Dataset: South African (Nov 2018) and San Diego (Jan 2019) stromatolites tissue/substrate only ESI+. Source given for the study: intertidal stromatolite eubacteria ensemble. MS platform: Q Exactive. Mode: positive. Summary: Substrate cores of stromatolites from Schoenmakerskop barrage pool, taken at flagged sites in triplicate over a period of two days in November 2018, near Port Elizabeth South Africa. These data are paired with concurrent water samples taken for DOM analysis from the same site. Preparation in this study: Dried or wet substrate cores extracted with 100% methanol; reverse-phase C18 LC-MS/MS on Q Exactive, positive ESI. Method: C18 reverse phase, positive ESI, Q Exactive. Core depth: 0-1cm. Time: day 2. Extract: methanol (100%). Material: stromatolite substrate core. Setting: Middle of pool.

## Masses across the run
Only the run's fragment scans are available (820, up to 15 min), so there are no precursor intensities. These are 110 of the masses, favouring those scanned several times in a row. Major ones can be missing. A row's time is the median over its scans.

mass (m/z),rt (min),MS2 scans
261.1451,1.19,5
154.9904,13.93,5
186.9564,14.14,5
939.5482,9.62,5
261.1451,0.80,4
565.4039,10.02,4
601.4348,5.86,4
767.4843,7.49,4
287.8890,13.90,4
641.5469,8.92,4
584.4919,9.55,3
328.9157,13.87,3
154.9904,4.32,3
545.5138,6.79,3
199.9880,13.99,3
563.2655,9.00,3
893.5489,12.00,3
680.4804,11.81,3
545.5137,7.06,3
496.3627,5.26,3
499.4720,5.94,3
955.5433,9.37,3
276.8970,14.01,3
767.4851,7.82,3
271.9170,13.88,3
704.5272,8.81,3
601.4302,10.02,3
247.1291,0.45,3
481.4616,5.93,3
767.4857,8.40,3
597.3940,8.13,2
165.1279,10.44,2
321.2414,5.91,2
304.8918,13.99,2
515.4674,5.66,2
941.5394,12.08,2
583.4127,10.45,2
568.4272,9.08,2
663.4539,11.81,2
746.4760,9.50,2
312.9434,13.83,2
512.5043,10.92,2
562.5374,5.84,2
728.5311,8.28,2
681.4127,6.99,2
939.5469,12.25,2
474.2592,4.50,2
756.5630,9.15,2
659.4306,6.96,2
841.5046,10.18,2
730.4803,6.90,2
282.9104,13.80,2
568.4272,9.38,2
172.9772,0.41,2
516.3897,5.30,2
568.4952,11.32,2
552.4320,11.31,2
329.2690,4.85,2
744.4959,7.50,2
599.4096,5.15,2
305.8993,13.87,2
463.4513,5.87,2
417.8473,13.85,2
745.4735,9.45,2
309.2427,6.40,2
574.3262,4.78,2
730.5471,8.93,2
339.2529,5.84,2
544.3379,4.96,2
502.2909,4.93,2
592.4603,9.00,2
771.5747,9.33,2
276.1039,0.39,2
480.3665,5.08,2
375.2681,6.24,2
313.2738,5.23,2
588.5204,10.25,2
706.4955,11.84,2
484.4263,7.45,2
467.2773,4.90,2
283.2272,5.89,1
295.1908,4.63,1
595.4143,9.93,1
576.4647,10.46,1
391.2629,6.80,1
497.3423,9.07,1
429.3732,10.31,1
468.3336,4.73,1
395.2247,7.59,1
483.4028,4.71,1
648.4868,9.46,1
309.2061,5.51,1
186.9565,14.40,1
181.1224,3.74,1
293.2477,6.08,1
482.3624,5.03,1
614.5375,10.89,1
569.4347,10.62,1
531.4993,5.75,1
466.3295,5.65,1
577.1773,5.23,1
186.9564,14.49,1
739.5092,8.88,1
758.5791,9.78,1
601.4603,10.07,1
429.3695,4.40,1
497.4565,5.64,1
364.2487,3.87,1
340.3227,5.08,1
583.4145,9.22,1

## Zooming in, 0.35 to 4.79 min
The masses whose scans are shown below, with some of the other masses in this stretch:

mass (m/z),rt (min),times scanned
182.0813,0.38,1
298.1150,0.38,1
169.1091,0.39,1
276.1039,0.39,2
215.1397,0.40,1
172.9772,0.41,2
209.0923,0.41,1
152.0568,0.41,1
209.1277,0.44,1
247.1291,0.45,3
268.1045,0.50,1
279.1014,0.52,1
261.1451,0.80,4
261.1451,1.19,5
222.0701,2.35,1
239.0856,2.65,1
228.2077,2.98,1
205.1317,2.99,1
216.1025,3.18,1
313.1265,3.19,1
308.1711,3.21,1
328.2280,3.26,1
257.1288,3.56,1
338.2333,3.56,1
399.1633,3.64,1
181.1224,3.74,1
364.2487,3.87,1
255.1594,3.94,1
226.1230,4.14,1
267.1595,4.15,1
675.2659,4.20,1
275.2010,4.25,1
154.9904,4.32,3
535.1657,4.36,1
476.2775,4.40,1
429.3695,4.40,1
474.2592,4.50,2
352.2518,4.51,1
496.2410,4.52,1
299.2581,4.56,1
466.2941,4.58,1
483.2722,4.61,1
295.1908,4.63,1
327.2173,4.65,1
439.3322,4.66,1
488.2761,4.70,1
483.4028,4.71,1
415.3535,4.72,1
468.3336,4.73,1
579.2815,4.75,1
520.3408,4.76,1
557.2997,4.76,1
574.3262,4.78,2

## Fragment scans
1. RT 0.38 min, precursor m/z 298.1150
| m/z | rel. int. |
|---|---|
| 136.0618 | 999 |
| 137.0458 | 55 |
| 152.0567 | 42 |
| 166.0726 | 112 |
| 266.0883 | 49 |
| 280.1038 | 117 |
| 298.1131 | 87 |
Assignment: Composition C11H16N5O5+; not identified further. Class: Purine nucleosides.
Peak formulas, by exact mass:
- 298.1131 C11H16N5O5+ precursor
- 280.1038 C11H14N5O4+ loss of H2O
- 266.0883 C10H12N5O4+ loss of CH4O
- 166.0726 C6H8N5O+
- 152.0567 C5H6N5O+
- 137.0458 C5H5N4O+
- 136.0618 C5H6N5+

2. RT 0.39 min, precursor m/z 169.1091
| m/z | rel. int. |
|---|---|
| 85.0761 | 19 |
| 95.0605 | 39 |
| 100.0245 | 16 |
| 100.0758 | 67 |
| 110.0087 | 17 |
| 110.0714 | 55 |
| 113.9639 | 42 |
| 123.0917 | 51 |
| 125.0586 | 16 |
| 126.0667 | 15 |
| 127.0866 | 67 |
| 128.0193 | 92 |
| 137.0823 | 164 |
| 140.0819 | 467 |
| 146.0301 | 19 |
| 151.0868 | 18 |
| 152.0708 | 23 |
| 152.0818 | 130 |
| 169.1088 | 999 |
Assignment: Ion formula probably C7H13N4O+.
Peak formulas, by exact mass:
- 169.1088 C7H13N4O+ precursor
- 152.0818 C7H10N3O+ loss of NH3
- 140.0819 C6H10N3O+ loss of CH3N
- 137.0823 C6H9N4+ loss of CH4O
- 127.0866 C6H11N2O+ loss of CH2N2
- 110.0714 C5H8N3+ loss of C2H5NO
- 100.0758 C5H10NO+ loss of C2H3N3
- 95.0605 C5H7N2+ loss of C2H6N2O

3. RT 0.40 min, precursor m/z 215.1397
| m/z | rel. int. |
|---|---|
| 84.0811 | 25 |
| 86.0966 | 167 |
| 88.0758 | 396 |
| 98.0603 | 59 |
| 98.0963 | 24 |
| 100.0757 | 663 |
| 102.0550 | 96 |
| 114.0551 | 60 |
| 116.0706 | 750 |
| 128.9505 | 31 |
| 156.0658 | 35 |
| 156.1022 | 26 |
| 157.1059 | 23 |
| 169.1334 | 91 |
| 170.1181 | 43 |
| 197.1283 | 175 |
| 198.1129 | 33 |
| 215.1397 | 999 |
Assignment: C10H19N2O3+; most likely C10H18N2O3 as [M+H]+. No structure assigned. Class: Carboxylic acids and derivatives.
Ranked candidates for C10H18N2O3 [M+H]+:
- 0.16 Valylproline, CC(C)C(N)C(=O)N1CCCC1C(=O)O
- 0.04 H-Pro-Val-OH, CC(C)C(NC(=O)C1CCCN1)C(=O)O
- 0.80 something else
Peak formulas, by exact mass:
- 215.1397 C10H19N2O3+ precursor
- 198.1129 C10H16NO3+ loss of NH3
- 197.1283 C10H17N2O2+ loss of H2O
- 170.1181 C9H16NO2+ loss of CH3NO
- 169.1334 C9H17N2O+ loss of CH2O2
- 156.0658 C7H10NO3+ loss of C3H9N
- 116.0706 C5H10NO2+ loss of C5H9NO
- 114.0551 C5H8NO2+
- 102.0550 C4H8NO2+
- 100.0757 C5H10NO+
- 98.0603 C5H8NO+
- 88.0758 C4H10NO+
- 86.0966 C5H12N+

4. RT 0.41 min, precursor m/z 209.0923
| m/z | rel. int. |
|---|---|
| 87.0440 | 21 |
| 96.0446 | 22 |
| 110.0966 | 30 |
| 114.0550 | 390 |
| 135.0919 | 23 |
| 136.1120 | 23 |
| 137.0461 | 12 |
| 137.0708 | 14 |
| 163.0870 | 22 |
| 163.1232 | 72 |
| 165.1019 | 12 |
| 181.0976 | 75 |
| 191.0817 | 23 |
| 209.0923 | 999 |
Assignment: Composition C10H13N2O3+; not identified further.
Peak formulas, by exact mass:
- 209.0923 C10H13N2O3+ precursor
- 191.0817 C10H11N2O2+ loss of H2O
- 181.0976 C9H13N2O2+ loss of CO
- 163.0870 C9H11N2O+ loss of CH2O2
- 135.0919 C8H11N2+ loss of C2H2O3
- 114.0550 C5H8NO2+ loss of C5H5NO
- 110.0966 C7H12N+ loss of C3HNO3
- 96.0446 C5H6NO+
- 87.0440 C4H7O2+

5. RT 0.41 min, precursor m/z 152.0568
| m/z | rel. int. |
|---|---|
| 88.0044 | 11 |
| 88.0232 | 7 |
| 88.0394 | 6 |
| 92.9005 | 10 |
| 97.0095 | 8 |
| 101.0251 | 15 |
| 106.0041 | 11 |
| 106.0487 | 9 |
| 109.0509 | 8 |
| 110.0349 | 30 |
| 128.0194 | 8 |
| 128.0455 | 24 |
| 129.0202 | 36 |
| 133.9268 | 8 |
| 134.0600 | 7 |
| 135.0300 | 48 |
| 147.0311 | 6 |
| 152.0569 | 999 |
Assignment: Composition C5H6N5O+; not identified further.

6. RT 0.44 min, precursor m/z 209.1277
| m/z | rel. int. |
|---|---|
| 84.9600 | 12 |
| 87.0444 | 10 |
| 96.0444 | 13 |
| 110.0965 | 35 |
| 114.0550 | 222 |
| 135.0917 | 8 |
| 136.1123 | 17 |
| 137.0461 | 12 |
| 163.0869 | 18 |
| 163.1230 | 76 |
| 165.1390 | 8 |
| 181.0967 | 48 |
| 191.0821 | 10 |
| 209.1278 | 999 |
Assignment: Mass differences fit C2H4 to 181.0967, CH2O2 to 163.1230. Fragments with one fitting formula: 163.1230 C10H15N2+, 137.0461 C5H5N4O+, 136.1123 C9H14N+, 114.0550 C5H8NO2+, 110.0965 C7H12N+, 96.0444 C5H6NO+.

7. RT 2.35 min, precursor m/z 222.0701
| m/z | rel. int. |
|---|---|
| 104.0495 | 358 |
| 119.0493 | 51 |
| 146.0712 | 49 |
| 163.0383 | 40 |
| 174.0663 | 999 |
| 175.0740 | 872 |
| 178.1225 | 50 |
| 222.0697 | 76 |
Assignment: C10H12N3OS+; most likely C10H11N3OS as [M+H]+. No structure assigned.
Peak formulas, by exact mass:
- 222.0697 C10H12N3OS+ precursor
- 175.0740 C9H9N3O+•
- 174.0663 C9H8N3O+ loss of CH4S
- 146.0712 C8H8N3+ loss of C2H4OS
- 119.0493 C8H7O+
- 104.0495 C7H6N+

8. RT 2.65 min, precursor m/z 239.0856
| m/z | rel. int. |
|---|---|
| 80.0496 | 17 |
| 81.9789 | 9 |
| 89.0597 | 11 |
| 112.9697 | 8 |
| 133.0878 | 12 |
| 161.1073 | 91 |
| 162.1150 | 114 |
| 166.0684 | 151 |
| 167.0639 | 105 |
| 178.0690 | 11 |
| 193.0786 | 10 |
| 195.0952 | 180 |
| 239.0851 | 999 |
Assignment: Composition C11H15N2O2S+; not identified further.
Peak formulas, by exact mass:
- 239.0851 C11H15N2O2S+ precursor
- 195.0952 C10H15N2S+ loss of CO2
- 193.0786 C10H13N2S+ loss of CH2O2
- 178.0690 C10H12NS+ loss of CH3NO2
- 167.0639 C8H11N2S+ loss of C3H4O2
- 166.0684 C9H12NS+ loss of C2H3NO2
- 162.1150 C10H14N2+•
- 161.1073 C10H13N2+ loss of CH2O2S
- 112.9697 C4HO2S+
- 80.0496 C5H6N+

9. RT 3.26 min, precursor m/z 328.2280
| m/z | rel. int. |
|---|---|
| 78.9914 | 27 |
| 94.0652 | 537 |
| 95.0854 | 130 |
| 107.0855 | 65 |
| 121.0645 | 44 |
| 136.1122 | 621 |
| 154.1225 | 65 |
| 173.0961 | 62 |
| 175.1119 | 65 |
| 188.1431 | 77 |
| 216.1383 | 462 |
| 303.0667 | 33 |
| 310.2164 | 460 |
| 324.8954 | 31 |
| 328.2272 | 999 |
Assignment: C21H30NO2+; most likely C21H29NO2 as [M+H]+. No structure assigned. Class: Phenol ethers.
Peak formulas, by exact mass:
- 328.2272 C21H30NO2+ precursor
- 310.2164 C21H28NO+ loss of H2O
- 216.1383 C14H18NO+
- 188.1431 C13H18N+
- 175.1119 C12H15O+
- 173.0961 C12H13O+
- 154.1225 C9H16NO+
- 136.1122 C9H14N+
- 121.0645 C8H9O+
- 107.0855 C8H11+
- 95.0854 C7H11+
- 94.0652 C6H8N+

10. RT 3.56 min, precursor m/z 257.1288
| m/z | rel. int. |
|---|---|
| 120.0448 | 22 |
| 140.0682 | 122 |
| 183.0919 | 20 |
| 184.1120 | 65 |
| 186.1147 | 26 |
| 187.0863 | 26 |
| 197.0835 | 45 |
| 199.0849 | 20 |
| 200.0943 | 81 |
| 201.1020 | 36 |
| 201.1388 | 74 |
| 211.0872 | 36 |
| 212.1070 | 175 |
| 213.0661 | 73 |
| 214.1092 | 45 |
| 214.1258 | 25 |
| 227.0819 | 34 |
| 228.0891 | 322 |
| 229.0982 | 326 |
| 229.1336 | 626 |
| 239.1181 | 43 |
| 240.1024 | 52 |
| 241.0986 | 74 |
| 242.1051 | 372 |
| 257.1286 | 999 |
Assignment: Composition C15H17N2O2+; not identified further.
Peak formulas, by exact mass:
- 257.1286 C15H17N2O2+ precursor
- 242.1051 C14H14N2O2+•
- 240.1024 C15H14NO2+ loss of NH3
- 239.1181 C15H15N2O+ loss of H2O
- 229.1336 C14H17N2O+ loss of CO
- 229.0982 C13H13N2O2+ loss of C2H4
- 228.0891 C13H12N2O2+•
- 227.0819 C13H11N2O2+ loss of C2H6
- 213.0661 C12H9N2O2+ loss of C3H8
- 212.1070 C14H14NO+ loss of CH3NO
- 211.0872 C13H11N2O+ loss of C2H6O
- 201.1388 C13H17N2+ loss of C2O2
- 201.1020 C12H13N2O+ loss of C3H4O
- 200.0943 C12H12N2O+•
- 187.0863 C11H11N2O+ loss of C4H6O
- 184.1120 C13H14N+ loss of C2H3NO2

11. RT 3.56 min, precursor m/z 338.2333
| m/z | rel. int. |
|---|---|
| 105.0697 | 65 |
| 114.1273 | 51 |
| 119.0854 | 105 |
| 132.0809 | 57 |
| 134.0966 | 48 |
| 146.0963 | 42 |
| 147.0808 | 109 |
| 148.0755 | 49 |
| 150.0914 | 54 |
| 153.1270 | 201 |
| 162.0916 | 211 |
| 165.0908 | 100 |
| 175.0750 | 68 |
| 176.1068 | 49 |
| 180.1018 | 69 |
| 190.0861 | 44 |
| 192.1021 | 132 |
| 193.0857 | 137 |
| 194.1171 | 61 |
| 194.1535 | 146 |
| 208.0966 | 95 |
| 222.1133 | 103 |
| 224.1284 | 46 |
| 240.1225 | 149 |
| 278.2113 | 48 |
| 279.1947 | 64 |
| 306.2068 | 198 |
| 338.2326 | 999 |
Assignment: Composition C19H32NO4+; not identified further.
Peak formulas, by exact mass:
- 338.2326 C19H32NO4+ precursor
- 306.2068 C18H28NO3+ loss of CH4O
- 279.1947 C17H27O3+ loss of C2H5NO
- 278.2113 C17H28NO2+ loss of C2H4O2
- 240.1225 C12H18NO4+ loss of C7H14
- 224.1284 C12H18NO3+
- 222.1133 C12H16NO3+
- 208.0966 C11H14NO3+
- 194.1535 C12H20NO+
- 194.1171 C11H16NO2+
- 193.0857 C11H13O3+
- 192.1021 C11H14NO2+
- 180.1018 C10H14NO2+
- 176.1068 C11H14NO+
- 175.0750 C11H11O2+
- 165.0908 C10H13O2+
- 162.0916 C10H12NO+
- 153.1270 C10H17O+
- 150.0914 C9H12NO+
- 148.0755 C9H10NO+
- 147.0808 C10H11O+
- 146.0963 C10H12N+
- 134.0966 C9H12N+
- 132.0809 C9H10N+
- 119.0854 C9H11+
- 114.1273 C7H16N+
- 105.0697 C8H9+

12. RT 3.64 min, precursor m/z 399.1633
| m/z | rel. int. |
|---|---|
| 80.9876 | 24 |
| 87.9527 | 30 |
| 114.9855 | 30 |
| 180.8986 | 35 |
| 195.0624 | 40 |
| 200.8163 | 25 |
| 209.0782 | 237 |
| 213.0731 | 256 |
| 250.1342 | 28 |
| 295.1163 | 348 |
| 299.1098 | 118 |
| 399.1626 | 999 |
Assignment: C17H28NaO9+; most likely C17H28O9 as [M+Na]+. No structure assigned. Class: Carboxylic acids and derivatives.
Ranked candidates for C17H28O9 [M+Na]+:
- 0.20 COC(=O)CC(C)OC(=O)CC(C)OC(=O)CC(C)OC(=O)CC(C)O (in silico)
- 0.80 something else
Peak formulas, by exact mass:
- 399.1626 C17H28NaO9+ precursor
- 299.1098 C12H20NaO7+
- 295.1163 C13H20NaO6+
- 213.0731 C8H14NaO5+
- 209.0782 C9H14NaO4+
- 195.0624 C8H12NaO4+

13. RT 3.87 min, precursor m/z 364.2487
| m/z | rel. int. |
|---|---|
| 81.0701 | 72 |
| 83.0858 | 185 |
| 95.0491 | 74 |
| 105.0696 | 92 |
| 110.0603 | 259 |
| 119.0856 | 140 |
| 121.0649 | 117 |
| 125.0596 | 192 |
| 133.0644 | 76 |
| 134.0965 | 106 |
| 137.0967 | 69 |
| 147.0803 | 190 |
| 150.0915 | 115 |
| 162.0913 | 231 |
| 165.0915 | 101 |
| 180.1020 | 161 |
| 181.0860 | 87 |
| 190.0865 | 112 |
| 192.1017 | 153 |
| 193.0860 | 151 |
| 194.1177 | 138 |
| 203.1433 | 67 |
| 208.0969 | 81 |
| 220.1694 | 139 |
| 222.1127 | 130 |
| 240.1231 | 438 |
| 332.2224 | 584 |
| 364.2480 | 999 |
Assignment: Composition C21H34NO4+; not identified further.
Peak formulas, by exact mass:
- 364.2480 C21H34NO4+ precursor
- 332.2224 C20H30NO3+ loss of CH4O
- 240.1231 C12H18NO4+
- 222.1127 C12H16NO3+
- 220.1694 C14H22NO+
- 208.0969 C11H14NO3+
- 203.1433 C14H19O+
- 194.1177 C11H16NO2+
- 193.0860 C11H13O3+
- 192.1017 C11H14NO2+
- 190.0865 C11H12NO2+
- 181.0860 C10H13O3+
- 180.1020 C10H14NO2+
- 165.0915 C10H13O2+
- 162.0913 C10H12NO+
- 150.0915 C9H12NO+
- 147.0803 C10H11O+
- 137.0967 C9H13O+
- 134.0965 C9H12N+
- 133.0644 C9H9O+
- 125.0596 C7H9O2+
- 121.0649 C8H9O+
- 119.0856 C9H11+
- 110.0603 C6H8NO+
- 105.0696 C8H9+
- 95.0491 C6H7O+
- 83.0858 C6H11+
- 81.0701 C6H9+

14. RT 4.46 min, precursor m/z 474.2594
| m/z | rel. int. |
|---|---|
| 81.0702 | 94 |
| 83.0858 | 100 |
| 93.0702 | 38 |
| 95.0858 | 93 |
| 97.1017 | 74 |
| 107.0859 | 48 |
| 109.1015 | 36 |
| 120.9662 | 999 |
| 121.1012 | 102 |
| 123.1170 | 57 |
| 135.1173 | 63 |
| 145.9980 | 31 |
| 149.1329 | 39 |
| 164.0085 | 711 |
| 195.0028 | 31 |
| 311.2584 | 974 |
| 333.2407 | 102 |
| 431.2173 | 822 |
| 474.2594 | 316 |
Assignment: Composition C21H42NNaO7P+; not identified further. Class: Glycerophospholipids.
Peak formulas, by exact mass:
- 474.2594 C21H42NNaO7P+ precursor
- 431.2173 C19H37NaO7P+ loss of C2H5N
- 333.2407 C19H34NaO3+
- 311.2584 C19H35O3+
- 164.0085 C2H8NNaO4P+
- 135.1173 C10H15+
- 123.1170 C9H15+
- 121.1012 C9H13+
- 107.0859 C8H11+
- 97.1017 C7H13+
- 95.0858 C7H11+
- 83.0858 C6H11+
- 81.0702 C6H9+

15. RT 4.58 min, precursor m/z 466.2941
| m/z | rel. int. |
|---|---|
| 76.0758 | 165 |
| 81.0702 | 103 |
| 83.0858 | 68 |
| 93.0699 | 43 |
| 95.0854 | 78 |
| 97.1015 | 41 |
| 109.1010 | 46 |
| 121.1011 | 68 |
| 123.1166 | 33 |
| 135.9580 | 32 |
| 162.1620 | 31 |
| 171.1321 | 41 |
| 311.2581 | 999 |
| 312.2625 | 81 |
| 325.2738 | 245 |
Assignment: C22H45NO7P+; most likely C22H44NO7P as [M+H]+. No structure assigned. Class: Glycerophospholipids.
Ranked candidates for C22H44NO7P [M+H]+:
- 0.16 CCCCCCC=CCCCCCCCC(=O)OCC(O)COP(=O)(O)OCCNC (in silico)
- 0.84 something else
Peak formulas, by exact mass:
- 325.2738 C20H37O3+
- 311.2581 C19H35O3+
- 121.1011 C9H13+
- 109.1010 C8H13+
- 97.1015 C7H13+
- 95.0854 C7H11+
- 93.0699 C7H9+
- 83.0858 C6H11+
- 81.0702 C6H9+
- 76.0758 C3H10NO+

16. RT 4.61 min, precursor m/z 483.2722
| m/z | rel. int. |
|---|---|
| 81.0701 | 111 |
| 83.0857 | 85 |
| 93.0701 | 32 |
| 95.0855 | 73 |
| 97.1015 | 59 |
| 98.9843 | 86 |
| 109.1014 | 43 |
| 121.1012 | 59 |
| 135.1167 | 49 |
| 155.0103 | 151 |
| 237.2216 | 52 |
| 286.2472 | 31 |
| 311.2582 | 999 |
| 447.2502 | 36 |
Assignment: C22H44O9P+; most likely C22H43O9P as [M+H]+. No structure assigned. Class: Glycerophospholipids.
Peak formulas, by exact mass:
- 311.2582 C19H35O3+
- 237.2216 C16H29O+
- 155.0103 C3H8O5P+
- 135.1167 C10H15+
- 121.1012 C9H13+
- 109.1014 C8H13+
- 98.9843 H4O4P+
- 97.1015 C7H13+
- 95.0855 C7H11+
- 83.0857 C6H11+
- 81.0701 C6H9+

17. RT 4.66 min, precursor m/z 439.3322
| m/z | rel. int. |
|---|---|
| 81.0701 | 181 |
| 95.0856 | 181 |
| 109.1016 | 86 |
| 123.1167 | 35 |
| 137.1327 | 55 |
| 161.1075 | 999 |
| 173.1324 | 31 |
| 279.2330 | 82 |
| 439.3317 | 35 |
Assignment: Ion formula probably C28H43N2O2+.
Peak formulas, by exact mass:
- 439.3317 C28H43N2O2+ precursor
- 279.2330 C18H31O2+
- 161.1075 C10H13N2+
- 137.1327 C10H17+
- 109.1016 C8H13+
- 95.0856 C7H11+
- 81.0701 C6H9+

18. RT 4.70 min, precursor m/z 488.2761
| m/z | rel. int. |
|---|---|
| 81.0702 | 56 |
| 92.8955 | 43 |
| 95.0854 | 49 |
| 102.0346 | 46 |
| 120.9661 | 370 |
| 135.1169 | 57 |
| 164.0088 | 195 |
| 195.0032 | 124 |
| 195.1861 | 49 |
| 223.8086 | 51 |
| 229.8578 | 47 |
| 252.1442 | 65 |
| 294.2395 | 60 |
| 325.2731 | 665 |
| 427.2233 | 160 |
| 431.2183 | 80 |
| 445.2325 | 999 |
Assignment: C22H44NNaO7P+; most likely C22H44NO7P as [M+Na]+. No structure assigned. Class: Glycerophospholipids.
Peak formulas, by exact mass:
- 445.2325 C20H39NaO7P+ loss of C2H5N
- 431.2183 C19H37NaO7P+ loss of C3H7N
- 427.2233 C20H37NaO6P+ loss of C2H7NO
- 325.2731 C20H37O3+
- 294.2395 C16H33NNaO2+
- 195.0032 C3H9NaO6P+
- 164.0088 C2H8NNaO4P+
- 135.1169 C10H15+
- 102.0346 C7H4N+
- 95.0854 C7H11+
- 81.0702 C6H9+

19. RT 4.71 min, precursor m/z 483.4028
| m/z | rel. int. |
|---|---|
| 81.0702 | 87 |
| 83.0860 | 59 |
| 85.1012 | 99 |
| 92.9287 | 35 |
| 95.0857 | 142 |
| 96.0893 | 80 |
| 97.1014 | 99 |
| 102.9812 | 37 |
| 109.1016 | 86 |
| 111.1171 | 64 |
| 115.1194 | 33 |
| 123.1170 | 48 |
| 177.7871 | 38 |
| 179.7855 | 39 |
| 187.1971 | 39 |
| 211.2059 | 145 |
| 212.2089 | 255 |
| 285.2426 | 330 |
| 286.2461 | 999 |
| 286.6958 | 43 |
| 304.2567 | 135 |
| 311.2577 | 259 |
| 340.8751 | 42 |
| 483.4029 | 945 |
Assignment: Fragments with one fitting formula: 111.1171 C8H15+, 109.1016 C8H13+, 97.1014 C7H13+, 95.0857 C7H11+, 85.1012 C6H13+, 83.0860 C6H11+, 81.0702 C6H9+.

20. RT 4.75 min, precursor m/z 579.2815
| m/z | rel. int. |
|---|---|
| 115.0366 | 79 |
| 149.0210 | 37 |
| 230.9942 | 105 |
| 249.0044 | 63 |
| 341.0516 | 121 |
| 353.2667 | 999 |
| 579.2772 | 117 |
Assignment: Likely the lipid SQMG 16:0 (C25H48O11S, [M+Na]+).
Peak formulas, by exact mass:
- 579.2772 C25H48NaO11S+ precursor
- 353.2667 C19H38NaO4+
- 341.0516 C9H18NaO10S+
- 249.0044 C6H10NaO7S+
- 230.9942 C6H8NaO6S+
- 115.0366 C3H8NaO3+

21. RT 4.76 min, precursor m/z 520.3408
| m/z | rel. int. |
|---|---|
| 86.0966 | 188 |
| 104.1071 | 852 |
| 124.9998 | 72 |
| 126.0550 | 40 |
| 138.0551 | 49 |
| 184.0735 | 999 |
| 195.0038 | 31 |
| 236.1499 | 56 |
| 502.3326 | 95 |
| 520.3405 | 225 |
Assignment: Lipid: LPC 18:2 (C26H50NO7P, [M+H]+). The chain is known only by its carbons and double bonds.
Peak formulas, by exact mass:
- 520.3405 C26H51NO7P+ precursor
- 184.0735 C5H15NO4P+
- 138.0551 C7H8NO2+
- 126.0550 C6H8NO2+
- 124.9998 C2H6O4P+
- 104.1071 C5H14NO+
- 86.0966 C5H12N+

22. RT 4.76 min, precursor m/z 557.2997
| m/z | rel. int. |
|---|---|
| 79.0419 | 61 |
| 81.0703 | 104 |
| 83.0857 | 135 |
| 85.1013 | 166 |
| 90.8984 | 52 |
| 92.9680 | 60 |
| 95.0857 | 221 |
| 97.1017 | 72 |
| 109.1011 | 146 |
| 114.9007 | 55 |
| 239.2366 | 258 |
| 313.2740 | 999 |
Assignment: Elutes with scan 20, and the two masses fit one molecule, C25H48O11S, as [M+Na]+ there and [M+H]+ here. So this ion is probably C25H49O11S+.
Peak formulas, by exact mass:
- 313.2740 C19H37O3+
- 239.2366 C16H31O+
- 109.1011 C8H13+
- 97.1017 C7H13+
- 95.0857 C7H11+
- 85.1013 C6H13+
- 83.0857 C6H11+
- 81.0703 C6H9+

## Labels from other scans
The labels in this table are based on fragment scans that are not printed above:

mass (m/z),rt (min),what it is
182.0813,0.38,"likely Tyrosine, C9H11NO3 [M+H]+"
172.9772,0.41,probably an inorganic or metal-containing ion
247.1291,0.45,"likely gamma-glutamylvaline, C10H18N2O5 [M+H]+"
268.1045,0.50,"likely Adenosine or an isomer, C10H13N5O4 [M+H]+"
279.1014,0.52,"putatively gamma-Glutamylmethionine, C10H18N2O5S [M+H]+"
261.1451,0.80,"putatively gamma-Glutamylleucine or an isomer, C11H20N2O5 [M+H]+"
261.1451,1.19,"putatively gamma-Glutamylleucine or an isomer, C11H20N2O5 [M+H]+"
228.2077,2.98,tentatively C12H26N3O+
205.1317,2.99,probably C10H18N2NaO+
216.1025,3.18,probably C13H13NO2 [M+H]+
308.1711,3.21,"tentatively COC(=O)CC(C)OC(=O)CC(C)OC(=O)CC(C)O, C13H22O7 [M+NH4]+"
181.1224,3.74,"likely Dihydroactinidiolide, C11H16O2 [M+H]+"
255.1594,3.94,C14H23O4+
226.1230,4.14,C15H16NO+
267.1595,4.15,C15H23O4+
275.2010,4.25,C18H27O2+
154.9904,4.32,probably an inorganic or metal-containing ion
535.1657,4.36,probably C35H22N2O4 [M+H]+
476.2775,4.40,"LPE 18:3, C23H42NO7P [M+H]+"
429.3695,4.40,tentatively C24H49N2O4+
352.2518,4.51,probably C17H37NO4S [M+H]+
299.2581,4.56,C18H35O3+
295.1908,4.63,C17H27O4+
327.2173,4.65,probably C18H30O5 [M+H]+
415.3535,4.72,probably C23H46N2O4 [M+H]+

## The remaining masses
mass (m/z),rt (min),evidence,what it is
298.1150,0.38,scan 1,C11H16N5O5+
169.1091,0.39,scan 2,tentatively C7H13N4O+
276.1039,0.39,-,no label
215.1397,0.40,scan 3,probably C10H18N2O3 [M+H]+
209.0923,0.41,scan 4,C10H13N2O3+
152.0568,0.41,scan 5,probably C5H6N5O+
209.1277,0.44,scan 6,no label
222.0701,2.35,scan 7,probably C10H11N3OS [M+H]+
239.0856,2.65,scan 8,C11H15N2O2S+
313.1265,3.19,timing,probably [M+Na]+ of the molecule that gives 308.1711 (tentatively COC(=O)CC(C)OC(=O)CC(C)OC(=O)CC(C)O)
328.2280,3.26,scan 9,probably C21H29NO2 [M+H]+
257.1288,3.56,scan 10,C15H17N2O2+
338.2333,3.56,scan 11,C19H32NO4+
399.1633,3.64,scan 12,probably C17H28O9 [M+Na]+
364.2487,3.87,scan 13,C21H34NO4+
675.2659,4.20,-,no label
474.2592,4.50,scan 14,C21H42NNaO7P+
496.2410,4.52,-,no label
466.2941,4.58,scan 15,probably C22H44NO7P [M+H]+
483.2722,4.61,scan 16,probably C22H43O9P [M+H]+
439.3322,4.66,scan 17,tentatively C28H43N2O2+
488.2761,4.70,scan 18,probably C22H44NO7P [M+Na]+
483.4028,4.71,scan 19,no label
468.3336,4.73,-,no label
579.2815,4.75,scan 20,"likely SQMG 16:0, C25H48O11S [M+Na]+"
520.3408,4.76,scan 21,"LPC 18:2, C26H50NO7P [M+H]+"
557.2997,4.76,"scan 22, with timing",probably [M+H]+ of the molecule that gives 579.2815 (likely SQMG 16:0)
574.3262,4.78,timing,probably [M+NH4]+ of the molecule that gives 579.2815 (likely SQMG 16:0)

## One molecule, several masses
- At 3.21 min, 2 masses probably come from one molecule, tentatively COC(=O)CC(C)OC(=O)CC(C)OC(=O)CC(C)O (C13H22O7): 308.1711 [M+NH4]+ and 313.1265 [M+Na]+.
- At 4.75 min, 3 masses probably come from one molecule, likely SQMG 16:0 (C25H48O11S): 579.2815 [M+Na]+, 557.2997 [M+H]+ and 574.3262 [M+NH4]+.